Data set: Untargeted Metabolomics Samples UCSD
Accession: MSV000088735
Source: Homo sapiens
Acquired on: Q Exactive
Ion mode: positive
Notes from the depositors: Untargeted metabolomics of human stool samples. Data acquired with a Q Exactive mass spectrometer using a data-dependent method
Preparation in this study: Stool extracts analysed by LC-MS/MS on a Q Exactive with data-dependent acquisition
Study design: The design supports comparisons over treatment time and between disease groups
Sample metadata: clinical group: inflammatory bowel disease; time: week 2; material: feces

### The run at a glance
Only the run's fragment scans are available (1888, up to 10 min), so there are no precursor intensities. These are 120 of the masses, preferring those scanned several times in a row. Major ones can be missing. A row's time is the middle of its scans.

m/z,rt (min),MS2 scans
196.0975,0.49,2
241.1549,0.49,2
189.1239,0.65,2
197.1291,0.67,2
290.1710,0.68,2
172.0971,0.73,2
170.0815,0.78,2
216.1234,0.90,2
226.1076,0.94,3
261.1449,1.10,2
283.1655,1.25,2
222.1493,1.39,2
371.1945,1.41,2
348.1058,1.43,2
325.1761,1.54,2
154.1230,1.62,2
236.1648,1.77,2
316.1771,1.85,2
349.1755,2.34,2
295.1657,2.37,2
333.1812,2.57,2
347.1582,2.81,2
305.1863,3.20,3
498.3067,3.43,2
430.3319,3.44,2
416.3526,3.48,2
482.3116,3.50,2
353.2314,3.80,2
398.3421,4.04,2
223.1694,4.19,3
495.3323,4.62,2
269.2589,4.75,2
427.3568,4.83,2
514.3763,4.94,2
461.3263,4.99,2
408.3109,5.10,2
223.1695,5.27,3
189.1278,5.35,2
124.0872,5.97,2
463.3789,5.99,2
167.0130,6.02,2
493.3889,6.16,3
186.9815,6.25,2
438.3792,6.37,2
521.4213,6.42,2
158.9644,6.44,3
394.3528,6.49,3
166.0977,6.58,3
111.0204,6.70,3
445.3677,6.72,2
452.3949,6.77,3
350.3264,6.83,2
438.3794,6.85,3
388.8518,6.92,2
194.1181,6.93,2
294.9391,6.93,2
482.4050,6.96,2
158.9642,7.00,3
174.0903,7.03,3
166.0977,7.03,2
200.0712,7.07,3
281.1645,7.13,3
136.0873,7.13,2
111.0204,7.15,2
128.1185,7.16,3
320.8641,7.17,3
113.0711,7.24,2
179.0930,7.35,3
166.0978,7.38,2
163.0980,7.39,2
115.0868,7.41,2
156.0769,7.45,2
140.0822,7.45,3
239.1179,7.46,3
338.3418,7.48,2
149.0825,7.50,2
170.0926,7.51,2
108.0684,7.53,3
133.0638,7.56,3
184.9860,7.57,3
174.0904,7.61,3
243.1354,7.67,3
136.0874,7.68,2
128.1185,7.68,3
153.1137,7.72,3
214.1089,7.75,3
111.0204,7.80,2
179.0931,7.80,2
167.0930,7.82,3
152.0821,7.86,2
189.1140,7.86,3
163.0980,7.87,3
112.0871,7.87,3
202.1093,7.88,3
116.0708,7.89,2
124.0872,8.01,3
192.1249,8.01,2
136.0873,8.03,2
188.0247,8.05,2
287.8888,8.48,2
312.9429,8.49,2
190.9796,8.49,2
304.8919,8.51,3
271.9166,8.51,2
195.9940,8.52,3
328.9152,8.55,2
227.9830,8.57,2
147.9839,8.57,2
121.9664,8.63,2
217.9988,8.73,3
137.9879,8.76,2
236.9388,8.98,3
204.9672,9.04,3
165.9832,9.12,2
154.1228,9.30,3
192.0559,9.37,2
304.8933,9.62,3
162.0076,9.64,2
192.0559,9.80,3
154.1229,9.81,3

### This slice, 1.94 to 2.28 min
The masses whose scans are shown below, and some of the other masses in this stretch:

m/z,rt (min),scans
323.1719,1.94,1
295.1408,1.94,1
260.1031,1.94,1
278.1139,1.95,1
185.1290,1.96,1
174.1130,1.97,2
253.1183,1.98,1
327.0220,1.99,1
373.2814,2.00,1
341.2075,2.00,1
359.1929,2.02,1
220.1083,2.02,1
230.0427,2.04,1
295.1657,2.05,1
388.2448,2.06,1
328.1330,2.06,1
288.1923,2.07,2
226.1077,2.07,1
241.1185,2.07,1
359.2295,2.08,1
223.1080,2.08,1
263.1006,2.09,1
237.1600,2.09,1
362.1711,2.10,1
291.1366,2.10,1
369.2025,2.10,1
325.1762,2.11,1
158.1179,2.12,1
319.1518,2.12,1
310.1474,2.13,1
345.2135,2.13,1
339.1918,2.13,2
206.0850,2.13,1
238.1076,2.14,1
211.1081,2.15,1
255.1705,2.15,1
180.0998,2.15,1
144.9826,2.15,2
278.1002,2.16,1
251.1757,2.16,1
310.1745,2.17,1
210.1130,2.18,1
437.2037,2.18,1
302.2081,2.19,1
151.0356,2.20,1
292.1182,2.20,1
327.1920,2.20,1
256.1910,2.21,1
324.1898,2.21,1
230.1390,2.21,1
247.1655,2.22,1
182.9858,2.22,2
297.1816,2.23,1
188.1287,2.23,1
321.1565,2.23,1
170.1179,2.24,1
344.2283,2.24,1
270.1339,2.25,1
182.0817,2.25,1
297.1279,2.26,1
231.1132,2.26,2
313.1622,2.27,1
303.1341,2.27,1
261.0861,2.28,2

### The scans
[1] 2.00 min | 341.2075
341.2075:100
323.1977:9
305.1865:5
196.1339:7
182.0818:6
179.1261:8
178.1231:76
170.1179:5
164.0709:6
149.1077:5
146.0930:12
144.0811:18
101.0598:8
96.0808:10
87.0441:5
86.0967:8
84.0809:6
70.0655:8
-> Ion C17H29N2O5+, likely [M+H]+ of C17H28N2O5; structure open.
Fragment ions:
m/z 341.2075 precursor
m/z 323.1977 C17H27N2O4+ loss of H2O
m/z 305.1865 C17H25N2O3+ loss of 2 H2O
m/z 196.1339 C11H18NO2+
m/z 182.0818 C9H12NO3+
m/z 178.1231 C11H16NO+
m/z 170.1179 C9H16NO2+
m/z 164.0709 C9H10NO2+
m/z 149.1077 C9H13N2+
m/z 144.0811 C10H10N+
m/z 101.0598 C5H9O2+
m/z 96.0808 C6H10N+
m/z 87.0441 C4H7O2+
m/z 86.0967 C5H12N+
m/z 84.0809 C5H10N+
m/z 70.0655 C4H8N+
Possible structures for C17H28N2O5 [M+H]+ (probability):
Perindoprilat, CCCC(NC(C)C(=O)N1C(C(=O)O)CC2CCCCC21)C(=O)O (0.17)
not listed (0.83)

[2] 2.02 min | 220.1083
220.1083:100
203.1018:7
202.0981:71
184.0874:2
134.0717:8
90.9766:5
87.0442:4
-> Tentatively 4-(1H-benzimidazol-2-ylamino)butanoic acid, O=C(O)CCCNc1nc2ccccc2[nH]1 (C11H13N3O2, [M+H]+).
Fragment ions:
m/z 220.1083 precursor
m/z 202.0981 C11H12N3O+ loss of H2O
m/z 134.0717 C7H8N3+ loss of C4H6O2
m/z 87.0442 C4H7O2+
Possible structures for C11H13N3O2 [M+H]+ (probability):
4-(1H-benzimidazol-2-ylamino)butanoic acid, O=C(O)CCCNc1nc2ccccc2[nH]1 (0.61)
not listed (0.39)

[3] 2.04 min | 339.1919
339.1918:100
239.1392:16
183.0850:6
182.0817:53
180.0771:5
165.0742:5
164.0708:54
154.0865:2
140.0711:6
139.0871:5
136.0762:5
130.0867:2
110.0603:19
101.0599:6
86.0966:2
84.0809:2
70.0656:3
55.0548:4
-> Tentative composition C17H27N2O5+. This scan alone may not settle the call.
Fragment ions:
m/z 339.1918 precursor
m/z 239.1392 C12H19N2O3+
m/z 182.0817 C9H12NO3+
m/z 164.0708 C9H10NO2+
m/z 154.0865 C8H12NO2+
m/z 140.0711 C7H10NO2+
m/z 139.0871 C7H11N2O+
m/z 136.0762 C8H10NO+
m/z 130.0867 C6H12NO2+
m/z 110.0603 C6H8NO+
m/z 101.0599 C5H9O2+
m/z 86.0966 C5H12N+
m/z 70.0656 C4H8N+
m/z 55.0548 C4H7+

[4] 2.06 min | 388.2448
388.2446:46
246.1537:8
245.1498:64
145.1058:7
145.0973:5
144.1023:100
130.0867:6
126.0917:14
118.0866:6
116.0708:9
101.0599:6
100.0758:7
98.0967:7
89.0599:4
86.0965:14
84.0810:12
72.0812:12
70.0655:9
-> Tentative composition C18H34N3O6+. This ion alone may not settle the call.
Fragment ions:
m/z 388.2446 precursor
m/z 245.1498 C11H21N2O4+
m/z 145.0973 C6H13N2O2+
m/z 144.1023 C7H14NO2+
m/z 130.0867 C6H12NO2+
m/z 126.0917 C7H12NO+
m/z 118.0866 C5H12NO2+
m/z 116.0708 C5H10NO2+
m/z 101.0599 C5H9O2+
m/z 100.0758 C5H10NO+
m/z 98.0967 C6H12N+
m/z 89.0599 C4H9O2+
m/z 86.0965 C5H12N+
m/z 84.0810 C5H10N+
m/z 72.0812 C4H10N+
m/z 70.0655 C4H8N+

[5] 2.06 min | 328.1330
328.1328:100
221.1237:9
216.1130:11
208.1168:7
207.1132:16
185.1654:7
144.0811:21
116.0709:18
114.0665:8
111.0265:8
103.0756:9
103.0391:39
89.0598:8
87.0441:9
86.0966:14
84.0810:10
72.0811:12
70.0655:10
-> By mass alone: 144.0811 C10H10N+, 116.0709 C5H10NO2+, 114.0665 C4H8N3O+, 103.0756 C5H11O2+, 103.0391 C4H7O3+, 89.0598 C4H9O2+, 87.0441 C4H7O2+, 86.0966 C5H12N+, 84.0810 C5H10N+, 72.0811 C4H10N+, 70.0655 C4H8N+. Candidate ion formulas, none certain: C14H22N3O4S+, score 0.49.

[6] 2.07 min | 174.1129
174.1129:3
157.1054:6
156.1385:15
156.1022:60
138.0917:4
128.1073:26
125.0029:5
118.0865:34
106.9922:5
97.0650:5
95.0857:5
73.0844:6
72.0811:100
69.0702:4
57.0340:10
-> Ion C8H16NO3+, likely [M+H]+ of C8H15NO3; structure open.
Fragment ions:
m/z 174.1129 precursor
m/z 156.1022 C8H14NO2+ loss of H2O
m/z 128.1073 C7H14NO+ loss of CH2O2
m/z 118.0865 C5H12NO2+ loss of C3H4O
m/z 97.0650 C6H9O+ loss of C2H7NO2
m/z 95.0857 C7H11+ loss of CH5NO3
m/z 72.0811 C4H10N+
m/z 69.0702 C5H9+
m/z 57.0340 C3H5O+

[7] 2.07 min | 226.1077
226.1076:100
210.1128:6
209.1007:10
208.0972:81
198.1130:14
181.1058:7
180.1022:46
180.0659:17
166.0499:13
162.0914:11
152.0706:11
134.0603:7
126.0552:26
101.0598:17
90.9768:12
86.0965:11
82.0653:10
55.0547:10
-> Ion C11H16NO4+, likely [M+H]+ of C11H15NO4; structure open.
Fragment ions:
m/z 226.1076 precursor
m/z 208.0972 C11H14NO3+ loss of H2O
m/z 198.1130 C10H16NO3+ loss of CO
m/z 180.1022 C10H14NO2+ loss of CH2O2
m/z 180.0659 C9H10NO3+ loss of C2H6O
m/z 166.0499 C8H8NO3+ loss of C3H8O
m/z 162.0914 C10H12NO+ loss of CH2O2 + H2O
m/z 152.0706 C8H10NO2+ loss of C3H6O2
m/z 134.0603 C8H8NO+ loss of C3H8O3
m/z 126.0552 C6H8NO2+
m/z 101.0598 C5H9O2+
m/z 86.0965 C5H12N+
m/z 82.0653 C5H8N+
m/z 55.0547 C4H7+

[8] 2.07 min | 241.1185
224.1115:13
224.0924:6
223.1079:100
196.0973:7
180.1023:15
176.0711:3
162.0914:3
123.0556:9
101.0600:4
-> Ion formula C11H17N2O4+; adduct and structure open.
Fragment ions:
m/z 224.0924 C11H14NO4+ loss of NH3
m/z 223.1079 C11H15N2O3+ loss of H2O
m/z 196.0973 C10H14NO3+ loss of CH3NO
m/z 180.1023 C10H14NO2+ loss of CH3NO2
m/z 123.0556 C6H7N2O+

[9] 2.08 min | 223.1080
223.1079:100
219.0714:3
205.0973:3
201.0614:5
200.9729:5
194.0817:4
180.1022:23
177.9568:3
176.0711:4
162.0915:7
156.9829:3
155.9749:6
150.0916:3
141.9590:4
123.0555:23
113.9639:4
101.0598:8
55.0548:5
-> Ion formula C11H15N2O3+; adduct and structure open.
Fragment ions:
m/z 223.1079 precursor
m/z 205.0973 C11H13N2O2+ loss of H2O
m/z 194.0817 C10H12NO3+ loss of CH3N
m/z 180.1022 C10H14NO2+ loss of HNCO
m/z 176.0711 C10H10NO2+ loss of CH5NO
m/z 162.0915 C10H12NO+ loss of CH3NO2
m/z 150.0916 C9H12NO+ loss of C2H3NO2
m/z 123.0555 C6H7N2O+
m/z 101.0598 C5H9O2+
m/z 55.0548 C4H7+

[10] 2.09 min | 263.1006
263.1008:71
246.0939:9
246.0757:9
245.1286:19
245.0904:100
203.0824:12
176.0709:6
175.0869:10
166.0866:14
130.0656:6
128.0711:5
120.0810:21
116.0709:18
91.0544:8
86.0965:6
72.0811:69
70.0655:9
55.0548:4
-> Tentative composition C11H16N2NaO4+. This ion alone may not settle the call.
Fragment ions:
m/z 263.1008 precursor
m/z 245.0904 C11H14N2NaO3+ loss of H2O
m/z 203.0824 C11H11N2O2+
m/z 176.0709 C10H10NO2+
m/z 175.0869 C10H11N2O+
m/z 166.0866 C9H12NO2+ loss of C2H4NNaO2
m/z 130.0656 C9H8N+
m/z 128.0711 C6H10NO2+
m/z 120.0810 C8H10N+
m/z 116.0709 C5H10NO2+
m/z 91.0544 C7H7+
m/z 86.0965 C5H12N+
m/z 72.0811 C4H10N+
m/z 70.0655 C4H8N+
m/z 55.0548 C4H7+

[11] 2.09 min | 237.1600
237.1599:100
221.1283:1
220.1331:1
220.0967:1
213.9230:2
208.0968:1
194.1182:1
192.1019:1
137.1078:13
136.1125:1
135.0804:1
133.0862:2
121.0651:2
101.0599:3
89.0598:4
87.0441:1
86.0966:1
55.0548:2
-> Tentative composition C13H21N2O2+. This scan alone may not settle the call.
Fragment ions:
m/z 237.1599 precursor
m/z 221.1283 C12H17N2O2+ loss of CH4
m/z 220.1331 C13H18NO2+ loss of NH3
m/z 194.1182 C11H16NO2+ loss of C2H5N
m/z 192.1019 C11H14NO2+ loss of C2H7N
m/z 137.1078 C8H13N2+
m/z 136.1125 C9H14N+
m/z 135.0804 C9H11O+
m/z 121.0651 C8H9O+
m/z 101.0599 C5H9O2+
m/z 87.0441 C4H7O2+
m/z 86.0966 C5H12N+
m/z 55.0548 C4H7+

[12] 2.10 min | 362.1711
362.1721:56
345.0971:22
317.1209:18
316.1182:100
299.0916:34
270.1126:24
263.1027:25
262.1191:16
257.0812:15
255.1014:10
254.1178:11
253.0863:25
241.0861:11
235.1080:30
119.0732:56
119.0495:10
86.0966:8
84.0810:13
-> Tentative composition C18H24N3O5+. This ion alone may not settle the call.
Fragment ions:
m/z 362.1721 precursor
m/z 316.1182 C17H18NO5+ loss of CH6N2
m/z 270.1126 C16H16NO3+ loss of C2H8N2O2
m/z 263.1027 C13H15N2O4+ loss of C5H9NO
m/z 262.1191 C13H16N3O3+
m/z 257.0812 C15H13O4+
m/z 255.1014 C16H15O3+
m/z 254.1178 C16H16NO2+
m/z 253.0863 C16H13O3+
m/z 241.0861 C15H13O3+
m/z 235.1080 C12H15N2O3+
m/z 119.0732 C8H9N+•
m/z 119.0495 C8H7O+
m/z 86.0966 C5H12N+
m/z 84.0810 C5H10N+

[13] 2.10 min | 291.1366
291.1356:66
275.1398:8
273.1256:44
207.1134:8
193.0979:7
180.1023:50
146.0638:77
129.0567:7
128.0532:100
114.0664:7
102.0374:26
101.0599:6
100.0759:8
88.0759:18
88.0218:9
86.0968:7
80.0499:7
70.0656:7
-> Losses from the precursor: H2O to 273.1256. Candidate ion formulas, none certain: C12H23N2O4S+, score 0.55. Top candidate: [M+H]+ of C12H22N2O4S. Assuming C12H23N2O4S+: fragments: 207.1134 C11H15N2O2+, 193.0979 C10H13N2O2+, 180.1023 C10H14NO2+, 146.0638 C6H12NOS+, 128.0532 C6H10NS+, 102.0374 C4H8NS+, 101.0599 C5H9O2+, 100.0759 C5H10NO+, 88.0759 C4H10NO+, 88.0218 C3H6NS+, 86.0968 C5H12N+, 80.0499 C5H6N+, 70.0656 C4H8N+.

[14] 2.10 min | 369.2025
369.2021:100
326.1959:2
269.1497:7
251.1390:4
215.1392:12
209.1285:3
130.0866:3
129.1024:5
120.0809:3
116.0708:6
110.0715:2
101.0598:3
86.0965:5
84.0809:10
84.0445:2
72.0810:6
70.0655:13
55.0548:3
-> Tentative composition C18H29N2O6+.
Fragment ions:
m/z 369.2021 precursor
m/z 326.1959 C17H28NO5+ loss of HNCO
m/z 269.1497 C13H21N2O4+
m/z 251.1390 C13H19N2O3+
m/z 215.1392 C10H19N2O3+
m/z 209.1285 C11H17N2O2+
m/z 130.0866 C6H12NO2+
m/z 129.1024 C6H13N2O+
m/z 120.0809 C8H10N+
m/z 116.0708 C5H10NO2+
m/z 101.0598 C5H9O2+
m/z 86.0965 C5H12N+
m/z 84.0809 C5H10N+
m/z 84.0445 C4H6NO+
m/z 72.0810 C4H10N+
m/z 70.0655 C4H8N+
m/z 55.0548 C4H7+

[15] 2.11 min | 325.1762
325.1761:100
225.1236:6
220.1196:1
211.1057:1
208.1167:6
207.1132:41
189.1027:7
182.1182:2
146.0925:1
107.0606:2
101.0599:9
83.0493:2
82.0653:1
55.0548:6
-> Tentative composition C16H25N2O5+. Likely class: Carboxylic acids and derivatives. This scan alone may not settle the call.
Fragment ions:
m/z 325.1761 precursor
m/z 225.1236 C11H17N2O3+
m/z 207.1132 C11H15N2O2+
m/z 189.1027 C11H13N2O+
m/z 182.1182 C10H16NO2+
m/z 107.0606 C6H7N2+
m/z 101.0599 C5H9O2+
m/z 83.0493 C5H7O+
m/z 55.0548 C4H7+

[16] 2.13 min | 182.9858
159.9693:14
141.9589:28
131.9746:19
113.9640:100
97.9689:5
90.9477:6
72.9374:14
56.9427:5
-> Reads as inorganic or metal-containing ion.

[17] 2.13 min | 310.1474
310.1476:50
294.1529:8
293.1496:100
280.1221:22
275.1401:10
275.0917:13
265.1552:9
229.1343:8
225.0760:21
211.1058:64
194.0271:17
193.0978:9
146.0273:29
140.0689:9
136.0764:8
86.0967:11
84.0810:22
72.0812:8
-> By mass alone: 136.0764 C8H10NO+, 86.0967 C5H12N+, 84.0810 C5H10N+, 72.0812 C4H10N+.

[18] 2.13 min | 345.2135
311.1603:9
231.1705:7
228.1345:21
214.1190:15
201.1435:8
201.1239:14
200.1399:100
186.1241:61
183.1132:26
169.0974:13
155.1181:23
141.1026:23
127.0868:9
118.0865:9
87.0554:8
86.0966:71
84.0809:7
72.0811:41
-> Ion C15H29N4O5+, likely [M+H]+ of C15H28N4O5; structure open.
Fragment ions:
m/z 231.1705 C11H23N2O3+
m/z 228.1345 C10H18N3O3+
m/z 214.1190 C9H16N3O3+
m/z 201.1239 C9H17N2O3+
m/z 200.1399 C9H18N3O2+
m/z 186.1241 C8H16N3O2+
m/z 183.1132 C9H15N2O2+
m/z 169.0974 C8H13N2O2+
m/z 155.1181 C8H15N2O+
m/z 141.1026 C7H13N2O+
m/z 127.0868 C6H11N2O+
m/z 118.0865 C5H12NO2+
m/z 87.0554 C3H7N2O+
m/z 86.0966 C5H12N+
m/z 84.0809 C5H10N+
m/z 72.0811 C4H10N+

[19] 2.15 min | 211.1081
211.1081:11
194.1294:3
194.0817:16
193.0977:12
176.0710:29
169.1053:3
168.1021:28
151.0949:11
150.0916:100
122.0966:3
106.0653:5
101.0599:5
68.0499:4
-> Ion formula C10H15N2O3+; adduct and structure open.
Fragment ions:
m/z 211.1081 precursor
m/z 194.0817 C10H12NO3+ loss of NH3
m/z 193.0977 C10H13N2O2+ loss of H2O
m/z 176.0710 C10H10NO2+ loss of H2O + NH3
m/z 168.1021 C9H14NO2+ loss of HNCO
m/z 150.0916 C9H12NO+ loss of CH3NO2
m/z 106.0653 C7H8N+
m/z 101.0599 C5H9O2+

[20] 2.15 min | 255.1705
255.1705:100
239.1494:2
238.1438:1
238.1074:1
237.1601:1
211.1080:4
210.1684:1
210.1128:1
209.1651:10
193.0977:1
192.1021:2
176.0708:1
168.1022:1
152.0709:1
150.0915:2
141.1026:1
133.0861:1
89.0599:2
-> Ion formula C13H23N2O3+; adduct and structure open.
Fragment ions:
m/z 255.1705 precursor
m/z 238.1438 C13H20NO3+ loss of NH3
m/z 237.1601 C13H21N2O2+ loss of H2O
m/z 211.1080 C10H15N2O3+ loss of C3H8
m/z 210.1128 C11H16NO3+ loss of C2H7N
m/z 209.1651 C12H21N2O+ loss of CH2O2
m/z 193.0977 C10H13N2O2+
m/z 192.1021 C11H14NO2+
m/z 168.1022 C9H14NO2+ loss of C4H9NO
m/z 152.0709 C8H10NO2+
m/z 150.0915 C9H12NO+
m/z 141.1026 C7H13N2O+

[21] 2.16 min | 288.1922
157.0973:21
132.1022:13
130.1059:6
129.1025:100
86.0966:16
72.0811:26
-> Ion C13H26N3O4+, likely [M+H]+ of C13H25N3O4; structure open. Likely class: Carboxylic acids and derivatives.
Fragment ions:
m/z 157.0973 C7H13N2O2+
m/z 132.1022 C6H14NO2+
m/z 129.1025 C6H13N2O+
m/z 86.0966 C5H12N+
m/z 72.0811 C4H10N+
Possible structures for C13H25N3O4 [M+H]+ (probability):
Gly-Val-Leu, CC(C)CC(NC(=O)C(NC(=O)CN)C(C)C)C(=O)O (0.32)
Gly-Val-Ile, CCC(C)C(NC(=O)C(NC(=O)CN)C(C)C)C(=O)O (0.07)
not listed (0.61)

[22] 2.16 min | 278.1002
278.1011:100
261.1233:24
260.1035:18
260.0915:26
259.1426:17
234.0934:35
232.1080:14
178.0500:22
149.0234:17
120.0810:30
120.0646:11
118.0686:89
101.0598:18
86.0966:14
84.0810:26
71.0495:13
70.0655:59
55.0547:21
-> Ion formula C12H17NNaO5+; adduct and structure open. This ion alone may not settle the call.

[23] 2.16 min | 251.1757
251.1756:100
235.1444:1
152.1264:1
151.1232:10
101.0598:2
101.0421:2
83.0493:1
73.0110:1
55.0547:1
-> Ion formula C14H23N2O2+; adduct and structure open.
Fragment ions:
m/z 251.1756 precursor
m/z 235.1444 C13H19N2O2+ loss of CH4
m/z 151.1232 C9H15N2+
m/z 101.0598 C5H9O2+
m/z 83.0493 C5H7O+
m/z 55.0547 C4H7+

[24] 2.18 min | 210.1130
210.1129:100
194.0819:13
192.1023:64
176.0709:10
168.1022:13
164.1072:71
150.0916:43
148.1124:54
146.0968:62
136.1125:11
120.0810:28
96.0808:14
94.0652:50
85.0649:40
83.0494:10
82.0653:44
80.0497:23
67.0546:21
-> Ion formula C11H16NO3+; adduct and structure open.
Fragment ions:
m/z 210.1129 precursor
m/z 194.0819 C10H12NO3+ loss of CH4
m/z 192.1023 C11H14NO2+ loss of H2O
m/z 176.0709 C10H10NO2+
m/z 168.1022 C9H14NO2+ loss of C2H2O
m/z 164.1072 C10H14NO+ loss of CH2O2
m/z 150.0916 C9H12NO+ loss of C2H4O2
m/z 148.1124 C10H14N+ loss of CH2O3
m/z 146.0968 C10H12N+ loss of CH2O2 + H2O
m/z 136.1125 C9H14N+ loss of C2H2O3
m/z 120.0810 C8H10N+ loss of C3H6O3
m/z 96.0808 C6H10N+
m/z 94.0652 C6H8N+
m/z 85.0649 C5H9O+
m/z 83.0494 C5H7O+
m/z 82.0653 C5H8N+
m/z 80.0497 C5H6N+
m/z 67.0546 C5H7+

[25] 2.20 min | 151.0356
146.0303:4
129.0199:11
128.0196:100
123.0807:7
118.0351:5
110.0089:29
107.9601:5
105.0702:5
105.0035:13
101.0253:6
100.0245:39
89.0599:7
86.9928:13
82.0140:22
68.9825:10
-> Probably not a sample metabolite as such: magnesium adduct ion, MgC5H7N2O2+.

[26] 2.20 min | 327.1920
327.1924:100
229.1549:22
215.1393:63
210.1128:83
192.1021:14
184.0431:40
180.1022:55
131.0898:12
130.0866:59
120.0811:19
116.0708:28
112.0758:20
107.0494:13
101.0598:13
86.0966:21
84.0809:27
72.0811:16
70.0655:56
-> Tentative composition C16H27N2O5+. This scan alone may not settle the call.
Fragment ions:
m/z 327.1924 precursor
m/z 229.1549 C11H21N2O3+ loss of C5H6O2
m/z 215.1393 C10H19N2O3+
m/z 210.1128 C11H16NO3+
m/z 192.1021 C11H14NO2+
m/z 180.1022 C10H14NO2+
m/z 130.0866 C6H12NO2+
m/z 120.0811 C8H10N+
m/z 116.0708 C5H10NO2+
m/z 112.0758 C6H10NO+
m/z 107.0494 C7H7O+
m/z 101.0598 C5H9O2+
m/z 86.0966 C5H12N+
m/z 84.0809 C5H10N+
m/z 72.0811 C4H10N+
m/z 70.0655 C4H8N+

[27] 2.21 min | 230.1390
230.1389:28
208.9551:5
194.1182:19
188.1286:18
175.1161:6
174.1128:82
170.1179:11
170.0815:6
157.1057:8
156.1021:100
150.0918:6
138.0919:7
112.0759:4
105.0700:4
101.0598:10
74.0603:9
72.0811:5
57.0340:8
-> Ion C11H20NO4+, likely [M+H]+ of C11H19NO4; structure open.
Fragment ions:
m/z 230.1389 precursor
m/z 194.1182 C11H16NO2+ loss of 2 H2O
m/z 188.1286 C9H18NO3+ loss of C2H2O
m/z 174.1128 C8H16NO3+ loss of C3H4O
m/z 170.1179 C9H16NO2+ loss of C2H4O2
m/z 170.0815 C8H12NO3+ loss of C3H8O
m/z 156.1021 C8H14NO2+ loss of C3H6O2
m/z 150.0918 C9H12NO+
m/z 138.0919 C8H12NO+ loss of C3H8O3
m/z 112.0759 C6H10NO+
m/z 105.0700 C8H9+
m/z 101.0598 C5H9O2+
m/z 74.0603 C3H8NO+
m/z 72.0811 C4H10N+
m/z 57.0340 C3H5O+

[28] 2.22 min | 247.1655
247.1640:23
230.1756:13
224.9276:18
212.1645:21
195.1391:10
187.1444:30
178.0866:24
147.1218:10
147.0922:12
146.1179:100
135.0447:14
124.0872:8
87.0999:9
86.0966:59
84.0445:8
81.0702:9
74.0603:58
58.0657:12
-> Ion C11H23N2O4+, likely [M+H]+ of C11H22N2O4; structure open. Likely class: Carboxylic acids and derivatives.
Fragment ions:
m/z 247.1640 precursor
m/z 187.1444 C9H19N2O2+ loss of C2H4O2
m/z 147.0922 C9H11N2+
m/z 146.1179 C7H16NO2+
m/z 135.0447 C8H7O2+
m/z 86.0966 C5H12N+
m/z 84.0445 C4H6NO+
m/z 81.0702 C6H9+
m/z 74.0603 C3H8NO+
m/z 58.0657 C3H8N+
Possible structures for C11H22N2O4 [M+H]+ (probability):
CCC(C)C(NC(=O)C(N)C(C)O)C(=O)OC (in silico) (0.11)
COC(=O)C(CC(C)C)NC(=O)C(N)C(C)O (in silico) (0.04)
CCC(C)C(NC(=O)C(N)COC)C(=O)OC (0.03)
not listed (0.82)

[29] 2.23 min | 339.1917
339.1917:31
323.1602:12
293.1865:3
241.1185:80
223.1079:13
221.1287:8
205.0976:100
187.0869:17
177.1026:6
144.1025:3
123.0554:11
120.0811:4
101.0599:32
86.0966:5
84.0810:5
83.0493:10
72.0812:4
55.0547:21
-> Tentative composition C17H27N2O5+.
Fragment ions:
m/z 339.1917 precursor
m/z 323.1602 C16H23N2O5+ loss of CH4
m/z 241.1185 C11H17N2O4+ loss of C6H10O
m/z 223.1079 C11H15N2O3+
m/z 221.1287 C12H17N2O2+
m/z 205.0976 C11H13N2O2+
m/z 177.1026 C10H13N2O+
m/z 123.0554 C6H7N2O+
m/z 120.0811 C8H10N+
m/z 101.0599 C5H9O2+
m/z 86.0966 C5H12N+
m/z 84.0810 C5H10N+
m/z 83.0493 C5H7O+
m/z 72.0812 C4H10N+
m/z 55.0547 C4H7+

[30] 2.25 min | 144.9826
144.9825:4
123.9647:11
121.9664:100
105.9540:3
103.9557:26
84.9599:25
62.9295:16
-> Reads as inorganic or metal-containing ion.

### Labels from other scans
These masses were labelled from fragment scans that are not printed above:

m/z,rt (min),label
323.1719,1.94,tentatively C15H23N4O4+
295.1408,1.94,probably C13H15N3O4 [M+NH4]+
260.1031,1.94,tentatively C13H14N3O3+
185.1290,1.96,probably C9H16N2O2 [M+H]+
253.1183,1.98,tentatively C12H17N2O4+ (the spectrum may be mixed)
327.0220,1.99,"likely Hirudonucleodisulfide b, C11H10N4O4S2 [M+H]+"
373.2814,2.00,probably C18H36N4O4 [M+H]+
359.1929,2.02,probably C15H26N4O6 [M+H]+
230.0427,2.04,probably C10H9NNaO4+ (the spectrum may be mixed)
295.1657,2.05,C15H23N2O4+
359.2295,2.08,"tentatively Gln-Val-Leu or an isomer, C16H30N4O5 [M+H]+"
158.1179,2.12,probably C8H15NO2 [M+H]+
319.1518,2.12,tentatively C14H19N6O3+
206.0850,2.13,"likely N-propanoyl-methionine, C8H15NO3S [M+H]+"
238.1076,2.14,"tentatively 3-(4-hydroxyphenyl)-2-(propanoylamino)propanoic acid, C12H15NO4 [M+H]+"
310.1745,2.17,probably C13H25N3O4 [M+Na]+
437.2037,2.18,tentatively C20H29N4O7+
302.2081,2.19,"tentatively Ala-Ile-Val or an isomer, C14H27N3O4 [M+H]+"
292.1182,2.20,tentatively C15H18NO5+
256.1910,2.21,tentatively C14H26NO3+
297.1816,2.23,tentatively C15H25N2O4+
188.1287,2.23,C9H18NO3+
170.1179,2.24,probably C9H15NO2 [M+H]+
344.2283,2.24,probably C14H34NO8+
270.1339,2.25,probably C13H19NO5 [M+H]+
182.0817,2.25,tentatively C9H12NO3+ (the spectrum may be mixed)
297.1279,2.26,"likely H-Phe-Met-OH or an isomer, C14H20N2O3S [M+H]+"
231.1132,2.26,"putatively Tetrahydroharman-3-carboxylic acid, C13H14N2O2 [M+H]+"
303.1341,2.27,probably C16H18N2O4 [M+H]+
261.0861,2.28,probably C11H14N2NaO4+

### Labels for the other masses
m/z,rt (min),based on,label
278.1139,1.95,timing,probably [M+H]+ of the molecule that gives 295.1408 (C13H15N3O4)
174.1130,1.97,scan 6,probably C8H15NO3 [M+H]+
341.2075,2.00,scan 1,probably C17H28N2O5 [M+H]+
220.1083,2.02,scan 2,"tentatively 4-(1H-benzimidazol-2-ylamino)butanoic acid, C11H13N3O2 [M+H]+"
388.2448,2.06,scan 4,tentatively C18H34N3O6+
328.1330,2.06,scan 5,unassigned
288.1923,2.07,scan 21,probably C13H25N3O4 [M+H]+
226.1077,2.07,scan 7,probably C11H15NO4 [M+H]+
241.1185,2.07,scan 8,C11H17N2O4+
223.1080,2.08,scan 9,C11H15N2O3+
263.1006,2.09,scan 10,tentatively C11H16N2NaO4+
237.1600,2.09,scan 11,tentatively C13H21N2O2+
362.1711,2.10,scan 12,tentatively C18H24N3O5+
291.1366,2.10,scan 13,unassigned
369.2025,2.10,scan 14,tentatively C18H29N2O6+
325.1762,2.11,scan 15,tentatively C16H25N2O5+
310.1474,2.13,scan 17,unassigned
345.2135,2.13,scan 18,probably C15H28N4O5 [M+H]+
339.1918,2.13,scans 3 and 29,tentatively C17H27N2O5+
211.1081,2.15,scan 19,C10H15N2O3+
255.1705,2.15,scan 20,C13H23N2O3+
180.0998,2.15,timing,probably [M+Na]+ of the molecule that gives 158.1179 (C8H15NO2)
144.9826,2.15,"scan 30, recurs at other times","probably an inorganic or metal-containing ion (perhaps background, or a peak's tail)"
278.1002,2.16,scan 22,probably C12H17NNaO5+
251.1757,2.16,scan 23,C14H23N2O2+
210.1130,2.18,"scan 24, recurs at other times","C11H16NO3+ (perhaps background, or a peak's tail)"
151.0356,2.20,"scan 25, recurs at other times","probably a magnesium adduct ion (perhaps background, or a peak's tail)"
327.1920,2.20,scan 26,tentatively C16H27N2O5+
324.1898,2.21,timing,probably [M+Na]+ of the molecule that gives 302.2081 (tentatively Ala-Ile-Val or an isomer)
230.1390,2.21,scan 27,probably C11H19NO4 [M+H]+
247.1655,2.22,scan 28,probably C11H22N2O4 [M+H]+
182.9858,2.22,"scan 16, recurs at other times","probably an inorganic or metal-containing ion (perhaps background, or a peak's tail)"
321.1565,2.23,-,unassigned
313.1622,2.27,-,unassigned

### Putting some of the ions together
- At 1.94 min, 2 masses probably come from one molecule, C13H15N3O4: 295.1408 [M+NH4]+ and 278.1139 [M+H]+.
- At 2.12 min, 2 masses probably come from one molecule, C8H15NO2: 158.1179 [M+H]+ and 180.0998 [M+Na]+.
- At 2.19 min, 2 masses probably come from one molecule, tentatively Ala-Ile-Val or an isomer (C14H27N3O4): 302.2081 [M+H]+ and 324.1898 [M+Na]+.